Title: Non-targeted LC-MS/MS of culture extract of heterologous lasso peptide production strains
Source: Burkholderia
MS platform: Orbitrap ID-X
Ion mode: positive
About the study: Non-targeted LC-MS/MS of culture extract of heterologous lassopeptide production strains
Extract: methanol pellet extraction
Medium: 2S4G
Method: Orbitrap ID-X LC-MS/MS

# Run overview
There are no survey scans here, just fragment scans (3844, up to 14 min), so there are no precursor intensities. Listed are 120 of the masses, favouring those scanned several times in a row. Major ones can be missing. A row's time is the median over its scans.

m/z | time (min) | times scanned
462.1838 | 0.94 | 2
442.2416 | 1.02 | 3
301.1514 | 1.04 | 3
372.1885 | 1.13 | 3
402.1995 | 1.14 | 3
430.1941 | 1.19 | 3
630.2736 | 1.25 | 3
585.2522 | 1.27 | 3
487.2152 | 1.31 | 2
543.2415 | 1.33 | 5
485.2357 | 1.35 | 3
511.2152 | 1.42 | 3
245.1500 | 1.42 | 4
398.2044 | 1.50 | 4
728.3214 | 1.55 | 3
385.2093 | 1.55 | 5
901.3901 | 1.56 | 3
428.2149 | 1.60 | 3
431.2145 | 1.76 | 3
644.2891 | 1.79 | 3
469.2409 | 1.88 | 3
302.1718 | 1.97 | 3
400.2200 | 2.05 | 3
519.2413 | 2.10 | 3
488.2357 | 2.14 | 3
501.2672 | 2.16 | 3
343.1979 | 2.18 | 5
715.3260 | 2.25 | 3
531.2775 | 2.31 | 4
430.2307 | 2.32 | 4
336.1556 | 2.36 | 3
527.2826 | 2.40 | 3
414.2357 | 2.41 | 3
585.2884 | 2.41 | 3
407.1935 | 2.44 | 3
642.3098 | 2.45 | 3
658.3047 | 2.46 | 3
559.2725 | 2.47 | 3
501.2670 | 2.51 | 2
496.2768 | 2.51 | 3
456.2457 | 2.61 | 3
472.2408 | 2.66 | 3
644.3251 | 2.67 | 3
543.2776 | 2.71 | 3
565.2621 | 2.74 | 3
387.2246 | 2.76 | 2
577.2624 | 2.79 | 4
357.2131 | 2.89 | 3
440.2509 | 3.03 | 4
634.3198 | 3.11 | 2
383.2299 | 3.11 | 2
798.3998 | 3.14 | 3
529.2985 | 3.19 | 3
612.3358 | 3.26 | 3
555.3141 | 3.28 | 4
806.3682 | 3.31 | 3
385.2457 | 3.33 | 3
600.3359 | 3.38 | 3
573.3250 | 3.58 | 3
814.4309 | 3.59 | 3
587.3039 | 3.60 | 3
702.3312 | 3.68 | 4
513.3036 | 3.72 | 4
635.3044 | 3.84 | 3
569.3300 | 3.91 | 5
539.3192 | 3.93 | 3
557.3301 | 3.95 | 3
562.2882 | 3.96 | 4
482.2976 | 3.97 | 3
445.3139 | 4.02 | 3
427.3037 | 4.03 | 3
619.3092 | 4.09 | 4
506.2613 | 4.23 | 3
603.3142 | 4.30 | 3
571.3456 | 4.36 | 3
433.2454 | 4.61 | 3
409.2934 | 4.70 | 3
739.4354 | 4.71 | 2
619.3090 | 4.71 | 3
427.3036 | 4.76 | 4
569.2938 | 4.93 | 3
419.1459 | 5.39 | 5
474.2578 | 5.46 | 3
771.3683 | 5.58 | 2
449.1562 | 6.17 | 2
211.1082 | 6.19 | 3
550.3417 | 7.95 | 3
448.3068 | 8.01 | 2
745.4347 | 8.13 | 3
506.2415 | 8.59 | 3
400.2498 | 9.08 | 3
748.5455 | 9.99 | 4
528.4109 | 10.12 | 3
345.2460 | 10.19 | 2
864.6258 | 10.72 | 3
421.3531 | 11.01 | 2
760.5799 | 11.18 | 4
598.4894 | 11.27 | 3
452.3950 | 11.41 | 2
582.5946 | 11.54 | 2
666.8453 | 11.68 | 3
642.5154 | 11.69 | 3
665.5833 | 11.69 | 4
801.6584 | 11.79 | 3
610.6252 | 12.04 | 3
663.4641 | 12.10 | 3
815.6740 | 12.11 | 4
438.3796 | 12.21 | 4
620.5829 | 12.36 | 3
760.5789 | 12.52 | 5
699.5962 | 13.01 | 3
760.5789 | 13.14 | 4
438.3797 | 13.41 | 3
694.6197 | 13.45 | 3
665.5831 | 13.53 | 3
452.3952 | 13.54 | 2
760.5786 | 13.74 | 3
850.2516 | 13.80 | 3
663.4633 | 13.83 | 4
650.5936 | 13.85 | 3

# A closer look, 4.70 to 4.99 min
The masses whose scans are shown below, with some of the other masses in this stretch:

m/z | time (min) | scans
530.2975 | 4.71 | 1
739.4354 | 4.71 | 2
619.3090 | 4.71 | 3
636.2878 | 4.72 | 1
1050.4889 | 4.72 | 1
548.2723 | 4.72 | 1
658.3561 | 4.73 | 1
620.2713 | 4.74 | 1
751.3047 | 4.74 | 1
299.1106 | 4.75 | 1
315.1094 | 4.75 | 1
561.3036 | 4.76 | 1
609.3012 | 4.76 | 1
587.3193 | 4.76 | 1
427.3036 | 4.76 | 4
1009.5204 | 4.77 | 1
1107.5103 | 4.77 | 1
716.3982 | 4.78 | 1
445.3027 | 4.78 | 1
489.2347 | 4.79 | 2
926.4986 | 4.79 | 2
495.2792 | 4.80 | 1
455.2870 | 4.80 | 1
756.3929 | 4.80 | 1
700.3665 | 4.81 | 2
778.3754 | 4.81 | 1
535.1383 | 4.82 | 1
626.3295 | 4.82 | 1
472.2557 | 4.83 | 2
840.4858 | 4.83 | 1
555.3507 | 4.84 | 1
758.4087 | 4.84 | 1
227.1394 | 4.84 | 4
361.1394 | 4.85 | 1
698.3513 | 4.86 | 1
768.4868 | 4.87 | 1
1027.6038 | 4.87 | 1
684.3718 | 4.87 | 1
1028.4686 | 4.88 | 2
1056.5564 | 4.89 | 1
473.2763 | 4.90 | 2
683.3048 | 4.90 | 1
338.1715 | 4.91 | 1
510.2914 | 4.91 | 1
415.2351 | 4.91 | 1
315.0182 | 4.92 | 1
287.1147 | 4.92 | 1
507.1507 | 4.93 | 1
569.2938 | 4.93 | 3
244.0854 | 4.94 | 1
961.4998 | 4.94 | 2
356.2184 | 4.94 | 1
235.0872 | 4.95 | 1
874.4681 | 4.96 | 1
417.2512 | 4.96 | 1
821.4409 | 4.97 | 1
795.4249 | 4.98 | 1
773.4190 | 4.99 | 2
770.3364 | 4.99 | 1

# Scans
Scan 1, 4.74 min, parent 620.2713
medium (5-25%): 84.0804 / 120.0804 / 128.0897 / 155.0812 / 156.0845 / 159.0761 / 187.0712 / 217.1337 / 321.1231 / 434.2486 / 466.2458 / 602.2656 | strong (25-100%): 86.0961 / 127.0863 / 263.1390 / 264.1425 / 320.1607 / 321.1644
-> Small ions: 159.0761 C6H11N2O3+, 120.0804 C8H10N+, 86.0961 C5H12N+, 84.0804 C5H10N+. Formula: undetermined. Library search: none.

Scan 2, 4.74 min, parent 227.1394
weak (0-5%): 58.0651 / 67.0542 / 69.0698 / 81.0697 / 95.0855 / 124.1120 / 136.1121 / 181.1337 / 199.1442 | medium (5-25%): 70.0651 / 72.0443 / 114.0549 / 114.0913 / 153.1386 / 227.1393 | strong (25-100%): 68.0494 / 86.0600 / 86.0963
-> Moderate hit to cyclo(L-Leu-L-4-Hyp), C12CC(O)CN1C(=O)C(CC(C)C)NC2=O; C11H18N2O3 as [M+H]+. The formula is firmer than the structure. (Carboxylic acids and derivatives).
Annotated peaks:
  58.0651 C3H8N+
  67.0542 C5H7+
  68.0494 C4H6N+
  69.0698 C5H9+
  70.0651 C4H8N+
  72.0443 C3H6NO+
  81.0697 C6H9+
  86.0600 C4H8NO+
  86.0963 C5H12N+
  114.0549 C5H8NO2+
  114.0913 C6H12NO+
  124.1120 C8H14N+
  136.1121 C9H14N+ (C2H5NO3 lost)
  153.1386 C9H17N2+ (C2H2O3 lost)
  181.1337 C10H17N2O+ (CH2O2 lost)
  199.1442 C10H19N2O2+ (CO lost)
  227.1393 precursor

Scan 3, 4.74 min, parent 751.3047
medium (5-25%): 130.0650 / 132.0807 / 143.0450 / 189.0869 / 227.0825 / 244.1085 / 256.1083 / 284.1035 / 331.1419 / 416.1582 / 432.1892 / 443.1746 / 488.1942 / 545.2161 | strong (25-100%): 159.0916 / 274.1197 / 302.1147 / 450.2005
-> C35H43N8O11+; most likely C35H42N8O11 as [M+H]+. No structure assigned. Estimated probability 0.99. Class: Polypeptides.
Annotated peaks:
  130.0650 C9H8N+
  132.0807 C9H10N+
  143.0450 C5H7N2O3+
  159.0916 C10H11N2+
  189.0869 C7H13N2O4+
  227.0825 C13H11N2O2+
  244.1085 C13H14N3O2+
  256.1083 C14H14N3O2+
  284.1035 C15H14N3O3+
  331.1419 C17H15N8+
  443.1746 C13H27N6O11+

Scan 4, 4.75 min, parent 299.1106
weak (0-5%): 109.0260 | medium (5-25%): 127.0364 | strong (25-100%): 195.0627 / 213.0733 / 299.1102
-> Likely 3R-[3R-(3R-Hydroxybutyryloxy)-butyryloxy)buteric acid, CC(O)CC(=O)OC(C)CC(=O)OC(C)CC(=O)O (C12H20O7, [M+Na]+). Estimated probability 0.71.
Possible structures for C12H20O7 [M+Na]+ (probability):
  3R-[3R-(3R-Hydroxybutyryloxy)-butyryloxy)buteric acid, CC(O)CC(=O)OC(C)CC(=O)OC(C)CC(=O)O: 71%
  other: 29%
Annotated peaks:
  127.0364 C4H8NaO3+
  195.0627 C8H12NaO4+
  213.0733 C8H14NaO5+ (C4H6O2 lost)
  299.1102 precursor

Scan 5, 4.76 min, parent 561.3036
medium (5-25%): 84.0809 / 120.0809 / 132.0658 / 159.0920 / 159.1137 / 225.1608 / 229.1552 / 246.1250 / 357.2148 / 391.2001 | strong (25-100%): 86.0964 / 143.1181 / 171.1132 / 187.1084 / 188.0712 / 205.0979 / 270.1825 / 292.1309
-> C27H41N6O7+; most likely C27H40N6O7 as [M+H]+. No structure assigned. Estimated probability 1.00. Class: Polypeptides.
Annotated peaks:
  84.0809 C5H10N+
  86.0964 C5H12N+
  120.0809 C8H10N+
  132.0658 C5H10NO3+
  143.1181 C7H15N2O+
  159.0920 C10H11N2+
  159.1137 C7H15N2O2+
  171.1132 C8H15N2O2+
  187.1084 C8H15N2O3+
  188.0712 C11H10NO2+
  205.0979 C11H13N2O2+
  229.1552 C11H21N2O3+
  391.2001 C21H29NO6+•

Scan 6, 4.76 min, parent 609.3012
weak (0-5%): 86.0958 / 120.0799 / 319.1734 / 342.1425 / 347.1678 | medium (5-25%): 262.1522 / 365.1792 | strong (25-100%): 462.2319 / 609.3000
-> C29H42N6NaO7+; most likely C29H42N6O7 as [M+Na]+. No structure assigned. Estimated probability 0.99. Class: Polypeptides.
Possible structures for C29H42N6O7 [M+Na]+ (probability):
  CC(C)CC(NC(=O)C1CCCN1C(=O)CN)C(=O)NCC(=O)N1CCCC1C(=O)NC(Cc1ccccc1)C(=O)O (in silico): 5%
  CCC(C)C(NC(=O)C1CCCN1C(=O)CN)C(=O)NCC(=O)N1CCCC1C(=O)NC(Cc1ccccc1)C(=O)O (in silico): 5%
  other: 90%
Annotated peaks:
  262.1522 C12H21N3NaO2+
  462.2319 C20H33N5NaO6+
  609.3000 precursor

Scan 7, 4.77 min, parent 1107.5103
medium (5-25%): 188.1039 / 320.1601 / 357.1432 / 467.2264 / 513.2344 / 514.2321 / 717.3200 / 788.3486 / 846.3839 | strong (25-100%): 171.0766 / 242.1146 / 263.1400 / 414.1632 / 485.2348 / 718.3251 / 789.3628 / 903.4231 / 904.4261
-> Neutral losses: C8H13NO5 to 904.4261. Small ions: 171.0766 C7H11N2O3+. Formula: undetermined. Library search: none.

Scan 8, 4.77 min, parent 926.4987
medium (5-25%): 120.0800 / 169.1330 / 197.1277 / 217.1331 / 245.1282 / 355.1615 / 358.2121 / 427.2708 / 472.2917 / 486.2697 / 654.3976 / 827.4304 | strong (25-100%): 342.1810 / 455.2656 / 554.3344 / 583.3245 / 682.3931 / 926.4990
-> [M+H]+ of C45H67N9O12; a weak lead is CCC(C)C(NC(=O)C(Cc1ccccc1)NC(=O)C1CCCN1C(=O)C1CCCN1C(=O)C(N)C(C)C)C(=O)NC(CCC(N)=O)C(=O)N1CCCC1C(=O)NC(CCC(=O)O)C(=O)O or something close to it. Estimated probability 0.50.
Annotated peaks:
  120.0800 C8H10N+
  169.1330 C9H17N2O+
  197.1277 C10H17N2O2+
  217.1331 C13H17N2O+
  245.1282 C14H17N2O2+
  342.1810 C19H24N3O3+
  358.2121 C20H28N3O3+
  827.4304 C40H59N8O11+ (C5H9NO lost)
  926.4990 precursor

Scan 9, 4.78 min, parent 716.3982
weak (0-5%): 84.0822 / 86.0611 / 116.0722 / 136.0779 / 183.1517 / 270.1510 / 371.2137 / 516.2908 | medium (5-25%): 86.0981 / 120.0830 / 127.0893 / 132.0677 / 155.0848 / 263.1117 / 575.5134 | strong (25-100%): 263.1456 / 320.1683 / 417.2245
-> Tentative composition C33H55N7NaO9+. This ion alone may not settle the call. Estimated probability 0.69.
Annotated peaks:
  155.0848 C12H11+
  263.1456 C8H19N6O4+

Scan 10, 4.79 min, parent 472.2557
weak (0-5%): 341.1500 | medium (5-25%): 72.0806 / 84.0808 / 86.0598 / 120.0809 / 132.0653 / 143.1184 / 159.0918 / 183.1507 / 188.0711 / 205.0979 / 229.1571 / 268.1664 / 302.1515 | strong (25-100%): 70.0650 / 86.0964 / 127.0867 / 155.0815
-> C24H34N5O5+; most likely C24H33N5O5 as [M+H]+. No structure assigned. Estimated probability 0.97. Class: Polypeptides.
Possible structures for C24H33N5O5 [M+H]+ (probability):
  CC(C)CC(N)C(=O)NCC(=O)N1CCCC1C(=O)NC(Cc1c[nH]c2ccccc12)C(=O)O (in silico): 17%
  CCC(C)C(N)C(=O)NCC(=O)N1CCCC1C(=O)NC(Cc1c[nH]c2ccccc12)C(=O)O (in silico): 3%
  other: 80%
Annotated peaks:
  70.0650 C4H8N+
  72.0806 C4H10N+
  84.0808 C5H10N+
  86.0598 C4H8NO+
  86.0964 C5H12N+
  120.0809 C8H10N+
  127.0867 C6H11N2O+
  132.0653 C5H10NO3+
  143.1184 C7H15N2O+
  155.0815 C7H11N2O2+
  159.0918 C10H11N2+
  188.0711 C11H10NO2+
  205.0979 C11H13N2O2+
  268.1664 C13H22N3O3+
  302.1515 C18H22O4+•
  341.1500 C19H21N2O4+

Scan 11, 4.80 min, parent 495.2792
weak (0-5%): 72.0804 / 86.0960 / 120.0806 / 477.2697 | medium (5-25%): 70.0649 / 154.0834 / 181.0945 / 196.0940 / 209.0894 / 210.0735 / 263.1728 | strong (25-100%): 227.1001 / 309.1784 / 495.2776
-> C22H40N4NaO7+; most likely C22H40N4O7 as [M+Na]+. No structure assigned. Estimated probability 0.91. Class: Carboxylic acids and derivatives. This ion alone may not settle the call.
Annotated peaks:
  70.0649 C4H8N+
  154.0834 C6H13NNaO2+
  181.0945 C7H14N2NaO2+
  196.0940 C8H15NNaO3+
  209.0894 C8H14N2NaO3+
  210.0735 C8H13NNaO4+
  227.1001 C8H16N2NaO4+
  263.1728 C13H24N2NaO2+
  309.1784 C14H26N2NaO4+
  495.2776 precursor

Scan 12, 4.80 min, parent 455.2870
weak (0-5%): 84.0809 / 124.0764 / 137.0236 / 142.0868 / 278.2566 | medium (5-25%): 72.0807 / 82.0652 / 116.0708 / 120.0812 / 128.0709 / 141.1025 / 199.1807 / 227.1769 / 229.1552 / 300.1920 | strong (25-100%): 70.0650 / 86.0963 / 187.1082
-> The ion is C22H39N4O6+. This ion alone may not settle the call. Estimated probability 0.95.
Annotated peaks:
  70.0650 C4H8N+
  72.0807 C4H10N+
  82.0652 C5H8N+
  84.0809 C5H10N+
  86.0963 C5H12N+
  116.0708 C5H10NO2+
  120.0812 C8H10N+
  124.0764 C7H10NO+
  128.0709 C6H10NO2+
  137.0236 C7H5O3+
  141.1025 C7H13N2O+
  142.0868 C7H12NO2+
  187.1082 C8H15N2O3+
  199.1807 C11H23N2O+
  229.1552 C11H21N2O3+
  300.1920 C14H26N3O4+

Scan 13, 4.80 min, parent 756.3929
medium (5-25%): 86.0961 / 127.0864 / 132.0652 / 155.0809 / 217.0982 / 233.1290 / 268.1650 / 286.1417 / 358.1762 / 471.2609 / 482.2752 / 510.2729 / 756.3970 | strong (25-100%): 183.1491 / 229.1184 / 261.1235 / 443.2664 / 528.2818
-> Small ions: 132.0652 C5H10NO3+, 127.0864 C6H11N2O+, 86.0961 C5H12N+. Formula: undetermined. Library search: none.

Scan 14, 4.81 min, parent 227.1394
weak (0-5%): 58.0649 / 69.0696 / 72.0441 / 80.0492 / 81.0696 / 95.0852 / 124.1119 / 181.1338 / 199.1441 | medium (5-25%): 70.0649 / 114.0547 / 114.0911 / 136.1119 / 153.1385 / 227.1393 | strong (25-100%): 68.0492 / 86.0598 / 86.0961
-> Level 3: C11H18N2O3 | [M+H]+ | cyclo(L-Leu-L-4-Hyp) or isomer | CC(C)CC1NC(=O)C2CC(O)CN2C1=O. Compound class: Organic acids and derivatives / Carboxylic acids and derivatives.
Annotated peaks:
  58.0649 C3H8N+
  68.0492 C4H6N+
  69.0696 C5H9+
  70.0649 C4H8N+
  72.0441 C3H6NO+
  80.0492 C5H6N+
  81.0696 C6H9+
  86.0598 C4H8NO+
  86.0961 C5H12N+
  114.0547 C5H8NO2+
  114.0911 C6H12NO+
  124.1119 C8H14N+
  136.1119 C9H14N+ (C2H5NO3 lost)
  153.1385 C9H17N2+ (C2H2O3 lost)
  181.1338 C10H17N2O+ (CH2O2 lost)
  199.1441 C10H19N2O2+ (CO lost)
  227.1393 precursor

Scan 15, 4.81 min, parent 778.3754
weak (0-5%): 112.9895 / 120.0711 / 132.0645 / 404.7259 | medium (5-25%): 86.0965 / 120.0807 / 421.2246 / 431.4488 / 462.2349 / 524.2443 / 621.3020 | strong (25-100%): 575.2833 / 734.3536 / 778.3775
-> Tentative composition C37H53N7NaO10+. This ion alone may not settle the call. Estimated probability 0.80.
Annotated peaks:
  86.0965 C5H12N+
  120.0807 C8H10N+
  524.2443 C20H35N7NaO8+
  778.3775 precursor

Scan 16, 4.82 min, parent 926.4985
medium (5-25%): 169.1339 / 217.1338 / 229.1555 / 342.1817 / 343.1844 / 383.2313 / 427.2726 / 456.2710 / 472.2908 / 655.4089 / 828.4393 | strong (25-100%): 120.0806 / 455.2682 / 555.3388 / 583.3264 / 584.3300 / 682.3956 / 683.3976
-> C45H68N9O12+; most likely C45H67N9O12 as [M+H]+. No structure assigned. Estimated probability 0.75.
Annotated peaks:
  120.0806 C8H10N+
  169.1339 C9H17N2O+
  217.1338 C13H17N2O+
  229.1555 C11H21N2O3+
  342.1817 C19H24N3O3+
  343.1844 C12H23N8O4+
  383.2313 C19H27N8O+

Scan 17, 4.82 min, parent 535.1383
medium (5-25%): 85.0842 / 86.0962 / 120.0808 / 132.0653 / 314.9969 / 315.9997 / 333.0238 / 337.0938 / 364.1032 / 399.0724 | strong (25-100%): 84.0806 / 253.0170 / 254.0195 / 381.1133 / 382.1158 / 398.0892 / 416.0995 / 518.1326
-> Small ions: 132.0653 C5H10NO3+, 120.0808 C8H10N+, 86.0962 C5H12N+, 84.0806 C5H10N+. Formula: undetermined. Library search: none.

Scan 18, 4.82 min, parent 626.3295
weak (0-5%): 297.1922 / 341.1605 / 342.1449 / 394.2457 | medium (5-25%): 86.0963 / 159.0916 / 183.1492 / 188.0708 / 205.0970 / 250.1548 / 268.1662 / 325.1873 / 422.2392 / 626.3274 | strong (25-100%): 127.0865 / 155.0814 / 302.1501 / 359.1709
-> C31H44N7O7+; most likely C31H43N7O7 as [M+H]+. No structure assigned. Estimated probability 0.83.
Possible structures for C31H43N7O7 [M+H]+ (probability):
  CC(C)CC(NC(=O)C1CCCN1C(=O)CN)C(=O)NCC(=O)N1CCCC1C(=O)NC(Cc1c[nH]c2ccccc12)C(=O)O (in silico): 10%
  CCC(C)C(NC(=O)C1CCCN1C(=O)CN)C(=O)NCC(=O)N1CCCC1C(=O)NC(Cc1c[nH]c2ccccc12)C(=O)O (in silico): 5%
  other: 85%
Annotated peaks:
  86.0963 C5H12N+
  127.0865 C6H11N2O+
  155.0814 C7H11N2O2+
  159.0916 C10H11N2+
  183.1492 C10H19N2O+
  188.0708 C11H10NO2+
  205.0970 C11H13N2O2+
  250.1548 C13H20N3O2+
  268.1662 C13H22N3O3+
  302.1501 C16H20N3O3+
  325.1873 C15H25N4O4+
  359.1709 C18H23N4O4+
  394.2457 C19H32N5O4+
  422.2392 C20H32N5O5+
  626.3274 precursor

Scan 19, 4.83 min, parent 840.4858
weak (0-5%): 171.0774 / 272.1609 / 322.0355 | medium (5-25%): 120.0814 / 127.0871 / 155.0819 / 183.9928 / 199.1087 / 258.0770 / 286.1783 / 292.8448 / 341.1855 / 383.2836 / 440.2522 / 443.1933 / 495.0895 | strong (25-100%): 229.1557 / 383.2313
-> Small ions: 155.0819 C7H11N2O2+, 127.0871 C6H11N2O+, 120.0814 C8H10N+. Formula: undetermined. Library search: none.

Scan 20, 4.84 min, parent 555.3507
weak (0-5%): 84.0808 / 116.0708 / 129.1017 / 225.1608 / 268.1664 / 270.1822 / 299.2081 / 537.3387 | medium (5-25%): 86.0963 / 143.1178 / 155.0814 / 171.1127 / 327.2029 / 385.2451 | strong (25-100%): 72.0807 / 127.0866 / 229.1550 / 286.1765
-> C26H47N6O7+; most likely C26H46N6O7 as [M+H]+. No structure assigned. Estimated probability 0.99.
Annotated peaks:
  72.0807 C4H10N+
  86.0963 C5H12N+
  127.0866 C6H11N2O+
  143.1178 C7H15N2O+
  155.0814 C7H11N2O2+
  171.1127 C8H15N2O2+
  229.1550 C11H21N2O3+
  270.1822 C13H24N3O3+
  286.1765 C13H24N3O4+
  299.2081 C14H27N4O3+
  327.2029 C15H27N4O4+
  385.2451 C18H33N4O5+

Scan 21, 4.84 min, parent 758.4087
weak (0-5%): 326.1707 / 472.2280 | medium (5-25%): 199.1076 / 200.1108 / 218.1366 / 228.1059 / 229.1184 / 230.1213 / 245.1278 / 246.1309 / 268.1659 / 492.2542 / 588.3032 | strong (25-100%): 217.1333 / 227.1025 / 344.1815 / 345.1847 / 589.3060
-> C37H56N7O10+; most likely C37H55N7O10 as [M+H]+. No structure assigned. Estimated probability 0.85. Class: Carboxylic acids and derivatives.
Possible structures for C37H55N7O10 [M+H]+ (probability):
  CC(NC(=O)C(N)C(C)C)C(=O)N1CCCC1C(=O)NC(Cc1ccccc1)C(=O)N1CCCC1C(=O)NC(CCC(=O)O)C(=O)NC(C(=O)O)C(C)C (in silico): 22%
  other: 78%
Annotated peaks:
  199.1076 C9H15N2O3+
  217.1333 C13H17N2O+
  227.1025 C10H15N2O4+
  229.1184 C10H17N2O4+
  245.1278 C14H17N2O2+
  246.1309 C7H16N7O3+
  268.1659 C13H22N3O3+
  326.1707 C15H24N3O5+
  344.1815 C15H26N3O6+
  345.1847 C24H25O2+
  472.2280 C21H34N3O9+
  492.2542 C21H38N3O10+
  588.3032 C29H42N5O8+
  589.3060 C24H43N7O10+•

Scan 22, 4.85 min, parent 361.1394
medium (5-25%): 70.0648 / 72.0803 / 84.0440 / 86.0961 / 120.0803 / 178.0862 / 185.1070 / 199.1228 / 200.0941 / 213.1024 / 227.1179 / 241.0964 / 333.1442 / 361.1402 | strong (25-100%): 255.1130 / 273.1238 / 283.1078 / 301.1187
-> C18H21N2O6+; most likely C18H20N2O6 as [M+H]+. No structure assigned. Estimated probability 0.94.
Possible structures for C18H20N2O6 [M+H]+ (probability):
  CC1=C(CCC(=O)O)C(=Cc2[nH]c(C=O)c(C)c2CCC(=O)O)NC1=O (in silico): 9%
  Cc1c(-c2[nH]c(C=O)c(CCC(=O)O)c2C)[nH]c(C=O)c1CCC(=O)O (in silico): 3%
  Cc1c(C=O)[nH]c(-c2[nH]c(C=O)c(C)c2CCC(=O)O)c1CCC(=O)O (in silico): 3%
  other: 85%
Annotated peaks:
  70.0648 C4H8N+
  72.0803 C4H10N+
  84.0440 C4H6NO+
  86.0961 C5H12N+
  120.0803 C8H10N+
  178.0862 C10H12NO2+
  185.1070 C12H13N2+
  199.1228 C13H15N2+
  200.0941 C12H12N2O+•
  213.1024 C13H13N2O+
  227.1179 C14H15N2O+
  241.0964 C14H13N2O2+
  255.1130 C15H15N2O2+
  273.1238 C15H17N2O3+ (C3H4O3 lost)
  283.1078 C16H15N2O3+ (C2H6O3 lost)
  301.1187 C16H17N2O4+ (C2H4O2 lost)
  333.1442 C17H21N2O5+ (CO lost)
  361.1402 precursor

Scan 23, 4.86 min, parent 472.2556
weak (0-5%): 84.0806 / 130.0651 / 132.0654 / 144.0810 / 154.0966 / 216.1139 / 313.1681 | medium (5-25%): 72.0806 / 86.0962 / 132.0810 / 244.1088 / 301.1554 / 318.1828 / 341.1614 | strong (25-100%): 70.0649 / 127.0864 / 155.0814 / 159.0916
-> [M+H]+ of C24H33N5O5; a weak lead is CC(C)CC(NC(=O)C(Cc1c[nH]c2ccccc12)NC(=O)C1CCCN1C(=O)CN)C(=O)O or something close to it. Estimated probability 0.52. Class: Polypeptides.
Possible structures for C24H33N5O5 [M+H]+ (probability):
  CC(C)CC(NC(=O)C(Cc1c[nH]c2ccccc12)NC(=O)C1CCCN1C(=O)CN)C(=O)O: 6%
  CCC(C)C(NC(=O)C(Cc1c[nH]c2ccccc12)NC(=O)C1CCCN1C(=O)CN)C(=O)O (in silico): 4%
  other: 90%
Annotated peaks:
  70.0649 C4H8N+
  72.0806 C4H10N+
  86.0962 C5H12N+
  127.0864 C6H11N2O+
  132.0810 C9H10N+
  144.0810 C10H10N+
  155.0814 C7H11N2O2+
  159.0916 C10H11N2+
  216.1139 C12H14N3O+
  244.1088 C13H14N3O2+
  301.1554 C17H21N2O3+
  341.1614 C18H21N4O3+

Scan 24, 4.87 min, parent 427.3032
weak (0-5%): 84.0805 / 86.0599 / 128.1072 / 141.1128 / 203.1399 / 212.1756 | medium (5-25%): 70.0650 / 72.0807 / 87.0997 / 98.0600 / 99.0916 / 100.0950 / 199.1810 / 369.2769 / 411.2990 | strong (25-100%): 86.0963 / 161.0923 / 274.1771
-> Likely leupeptin, CC(=O)NC(CC(C)C)C(=O)NC(CC(C)C)C(=O)NC(C=O)CCCNC(=N)N or a close isomer (C20H38N6O4, [M+H]+). Estimated probability 0.87. Class: Carboxylic acids and derivatives.
Annotated peaks:
  70.0650 C4H8N+
  72.0807 C4H10N+
  86.0963 C5H12N+
  98.0600 C5H8NO+
  99.0916 C5H11N2+
  128.1072 C7H14NO+
  161.0923 C6H13N2O3+
  199.1810 C11H23N2O+
  203.1399 C9H19N2O3+
  274.1771 C12H24N3O4+

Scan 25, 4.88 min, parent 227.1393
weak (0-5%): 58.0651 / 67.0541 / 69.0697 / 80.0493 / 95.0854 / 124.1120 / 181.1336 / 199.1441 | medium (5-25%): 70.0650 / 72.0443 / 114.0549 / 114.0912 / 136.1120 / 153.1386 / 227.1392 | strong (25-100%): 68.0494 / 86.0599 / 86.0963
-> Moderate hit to cyclo(L-Leu-L-4-Hyp), C1C(O)CN2C(=O)C(CC(C)C)NC(=O)C12; C11H18N2O3 as [M+H]+. The formula is firmer than the structure. Compound class: Organic acids and derivatives / Carboxylic acids and derivatives.
Annotated peaks:
  58.0651 C3H8N+
  67.0541 C5H7+
  68.0494 C4H6N+
  69.0697 C5H9+
  70.0650 C4H8N+
  72.0443 C3H6NO+
  80.0493 C5H6N+
  86.0599 C4H8NO+
  86.0963 C5H12N+
  114.0549 C5H8NO2+
  114.0912 C6H12NO+
  124.1120 C8H14N+
  136.1120 C9H14N+ (C2H5NO3 lost)
  153.1386 C9H17N2+ (C2H2O3 lost)
  181.1336 C10H17N2O+ (CH2O2 lost)
  199.1441 C10H19N2O2+ (CO lost)
  227.1392 precursor

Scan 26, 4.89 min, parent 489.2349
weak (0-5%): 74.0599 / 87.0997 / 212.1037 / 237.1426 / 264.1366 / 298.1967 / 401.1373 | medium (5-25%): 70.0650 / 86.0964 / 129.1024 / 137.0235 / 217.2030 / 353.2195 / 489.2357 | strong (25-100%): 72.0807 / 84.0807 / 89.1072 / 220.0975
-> Likely Cepaciachelin, NCCCCNC(=O)C(CCCCNC(=O)c1cccc(O)c1O)NC(=O)c1cccc(O)c1O (C24H32N4O7, [M+H]+). Estimated probability 0.72. Class: Benzene and substituted derivatives.
Possible structures for C24H32N4O7 [M+H]+ (probability):
  Cepaciachelin, NCCCCNC(=O)C(CCCCNC(=O)c1cccc(O)c1O)NC(=O)c1cccc(O)c1O: 72%
  other: 28%
Annotated peaks:
  70.0650 C4H8N+
  72.0807 C4H10N+ (*CCCCN)
  84.0807 C5H10N+
  86.0964 C5H12N+
  89.1072 C4H13N2+ (*NCCCCN)
  129.1024 C6H13N2O+
  137.0235 C7H5O3+ (*C(=O)c1cccc(O)c1O)
  217.2030 C10H25N4O+
  220.0975 C12H14NO3+
  489.2357 precursor

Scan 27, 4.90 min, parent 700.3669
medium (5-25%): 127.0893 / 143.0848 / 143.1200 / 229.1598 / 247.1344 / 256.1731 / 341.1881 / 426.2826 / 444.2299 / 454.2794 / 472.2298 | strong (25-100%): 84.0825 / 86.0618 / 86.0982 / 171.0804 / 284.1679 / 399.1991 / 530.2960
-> Tentative composition C32H51N7NaO9+. This ion alone may not settle the call. Estimated probability 0.63.
Annotated peaks:
  143.0848 C11H11+
  171.0804 C12H11O+
  284.1679 C7H22N7O5+
  341.1881 C23H26NaO+

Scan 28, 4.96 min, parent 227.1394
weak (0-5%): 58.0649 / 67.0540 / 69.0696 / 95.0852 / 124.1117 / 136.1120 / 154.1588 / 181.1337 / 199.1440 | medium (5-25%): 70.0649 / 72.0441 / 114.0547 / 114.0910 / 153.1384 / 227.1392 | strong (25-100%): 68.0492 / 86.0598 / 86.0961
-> Tentative: cyclo(L-Leu-L-4-Hyp) (C11H18N2O3, [M+H]+), N12CC(O)CC1C(=O)NC(CC(C)C)C2=O, or a close isomer. Class: Organic acids and derivatives / Carboxylic acids and derivatives.
Annotated peaks:
  68.0492 C4H6N+
  86.0598 C4H8NO+
  86.0961 C5H12N+
  114.0547 C5H8NO2+
  114.0910 C6H12NO+
  136.1120 C9H14N+ (C2H5NO3 lost)
  153.1384 C9H17N2+ (C2H2O3 lost)
  181.1337 C10H17N2O+ (CH2O2 lost)
  199.1440 C10H19N2O2+ (CO lost)
  227.1392 precursor

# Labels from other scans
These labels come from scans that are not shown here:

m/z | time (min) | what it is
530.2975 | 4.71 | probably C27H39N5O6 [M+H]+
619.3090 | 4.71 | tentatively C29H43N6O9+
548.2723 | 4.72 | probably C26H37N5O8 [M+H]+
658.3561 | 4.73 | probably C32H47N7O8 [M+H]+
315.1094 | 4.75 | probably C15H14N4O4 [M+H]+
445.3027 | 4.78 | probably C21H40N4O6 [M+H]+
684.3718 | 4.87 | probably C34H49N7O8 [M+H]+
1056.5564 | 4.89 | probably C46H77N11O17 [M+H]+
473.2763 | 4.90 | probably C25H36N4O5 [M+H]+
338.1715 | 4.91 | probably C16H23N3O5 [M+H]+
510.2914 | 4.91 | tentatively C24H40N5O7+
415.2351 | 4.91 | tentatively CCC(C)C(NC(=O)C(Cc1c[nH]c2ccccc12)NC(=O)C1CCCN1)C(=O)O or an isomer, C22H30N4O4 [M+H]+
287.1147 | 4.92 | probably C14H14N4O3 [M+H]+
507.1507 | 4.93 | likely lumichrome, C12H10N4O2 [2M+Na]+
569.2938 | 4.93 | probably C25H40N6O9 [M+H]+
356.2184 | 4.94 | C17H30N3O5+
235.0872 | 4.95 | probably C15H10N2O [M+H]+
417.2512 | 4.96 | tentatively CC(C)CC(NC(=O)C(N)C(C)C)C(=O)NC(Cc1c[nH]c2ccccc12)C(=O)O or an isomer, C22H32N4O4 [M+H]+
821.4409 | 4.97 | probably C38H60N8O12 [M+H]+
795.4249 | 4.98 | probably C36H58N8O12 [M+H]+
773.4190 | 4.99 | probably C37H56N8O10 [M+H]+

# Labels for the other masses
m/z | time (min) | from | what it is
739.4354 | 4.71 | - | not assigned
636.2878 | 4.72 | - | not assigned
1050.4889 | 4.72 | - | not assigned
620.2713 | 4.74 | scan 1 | not assigned
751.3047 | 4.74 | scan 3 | probably C35H42N8O11 [M+H]+
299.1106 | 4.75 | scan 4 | likely 3R-[3R-(3R-Hydroxybutyryloxy)-butyryloxy)buteric acid, C12H20O7 [M+Na]+
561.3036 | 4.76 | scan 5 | probably C27H40N6O7 [M+H]+
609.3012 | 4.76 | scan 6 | probably C29H42N6O7 [M+Na]+
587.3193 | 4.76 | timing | probably [M+H]+ of the molecule that gives 609.3012 (C29H42N6O7)
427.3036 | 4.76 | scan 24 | likely leupeptin or an isomer, C20H38N6O4 [M+H]+
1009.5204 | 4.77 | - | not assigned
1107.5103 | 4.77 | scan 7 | not assigned
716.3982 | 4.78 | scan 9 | tentatively C33H55N7NaO9+
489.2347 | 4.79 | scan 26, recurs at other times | likely Cepaciachelin, C24H32N4O7 [M+H]+ (perhaps background, or a peak's tail)
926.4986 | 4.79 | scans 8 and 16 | tentatively CCC(C)C(NC(=O)C(Cc1ccccc1)NC(=O)C1CCCN1C(=O)C1CCCN1C(=O)C(N)C(C)C)C(=O)NC(CCC(N)=O)C(=O)N1CCCC1C(=O)NC(CCC(=O)O)C(=O)O or an isomer, C45H67N9O12 [M+H]+
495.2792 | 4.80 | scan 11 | probably C22H40N4O7 [M+Na]+
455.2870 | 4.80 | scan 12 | probably C22H39N4O6+
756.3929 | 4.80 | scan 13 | not assigned
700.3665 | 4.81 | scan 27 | tentatively C32H51N7NaO9+
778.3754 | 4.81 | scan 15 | tentatively C37H53N7NaO10+
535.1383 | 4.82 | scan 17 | not assigned
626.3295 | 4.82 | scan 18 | probably C31H43N7O7 [M+H]+
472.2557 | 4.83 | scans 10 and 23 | tentatively CC(C)CC(NC(=O)C(Cc1c[nH]c2ccccc12)NC(=O)C1CCCN1C(=O)CN)C(=O)O or an isomer, C24H33N5O5 [M+H]+
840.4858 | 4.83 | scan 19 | not assigned
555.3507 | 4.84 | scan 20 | probably C26H46N6O7 [M+H]+
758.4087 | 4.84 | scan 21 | probably C37H55N7O10 [M+H]+
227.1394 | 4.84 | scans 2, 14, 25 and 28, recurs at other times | tentatively cyclo(L-Leu-L-4-Hyp) or an isomer, C11H18N2O3 [M+H]+ (perhaps background, or a peak's tail)
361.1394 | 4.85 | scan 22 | probably C18H20N2O6 [M+H]+
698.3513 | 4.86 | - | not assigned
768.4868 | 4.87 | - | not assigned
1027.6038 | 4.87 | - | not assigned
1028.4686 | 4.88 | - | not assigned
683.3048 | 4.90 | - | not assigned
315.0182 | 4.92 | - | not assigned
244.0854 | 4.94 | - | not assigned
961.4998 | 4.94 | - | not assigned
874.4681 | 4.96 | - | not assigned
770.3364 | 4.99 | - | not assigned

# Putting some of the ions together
- At 4.76 min, 2 masses probably come from one molecule, C29H42N6O7: 609.3012 [M+Na]+ and 587.3193 [M+H]+.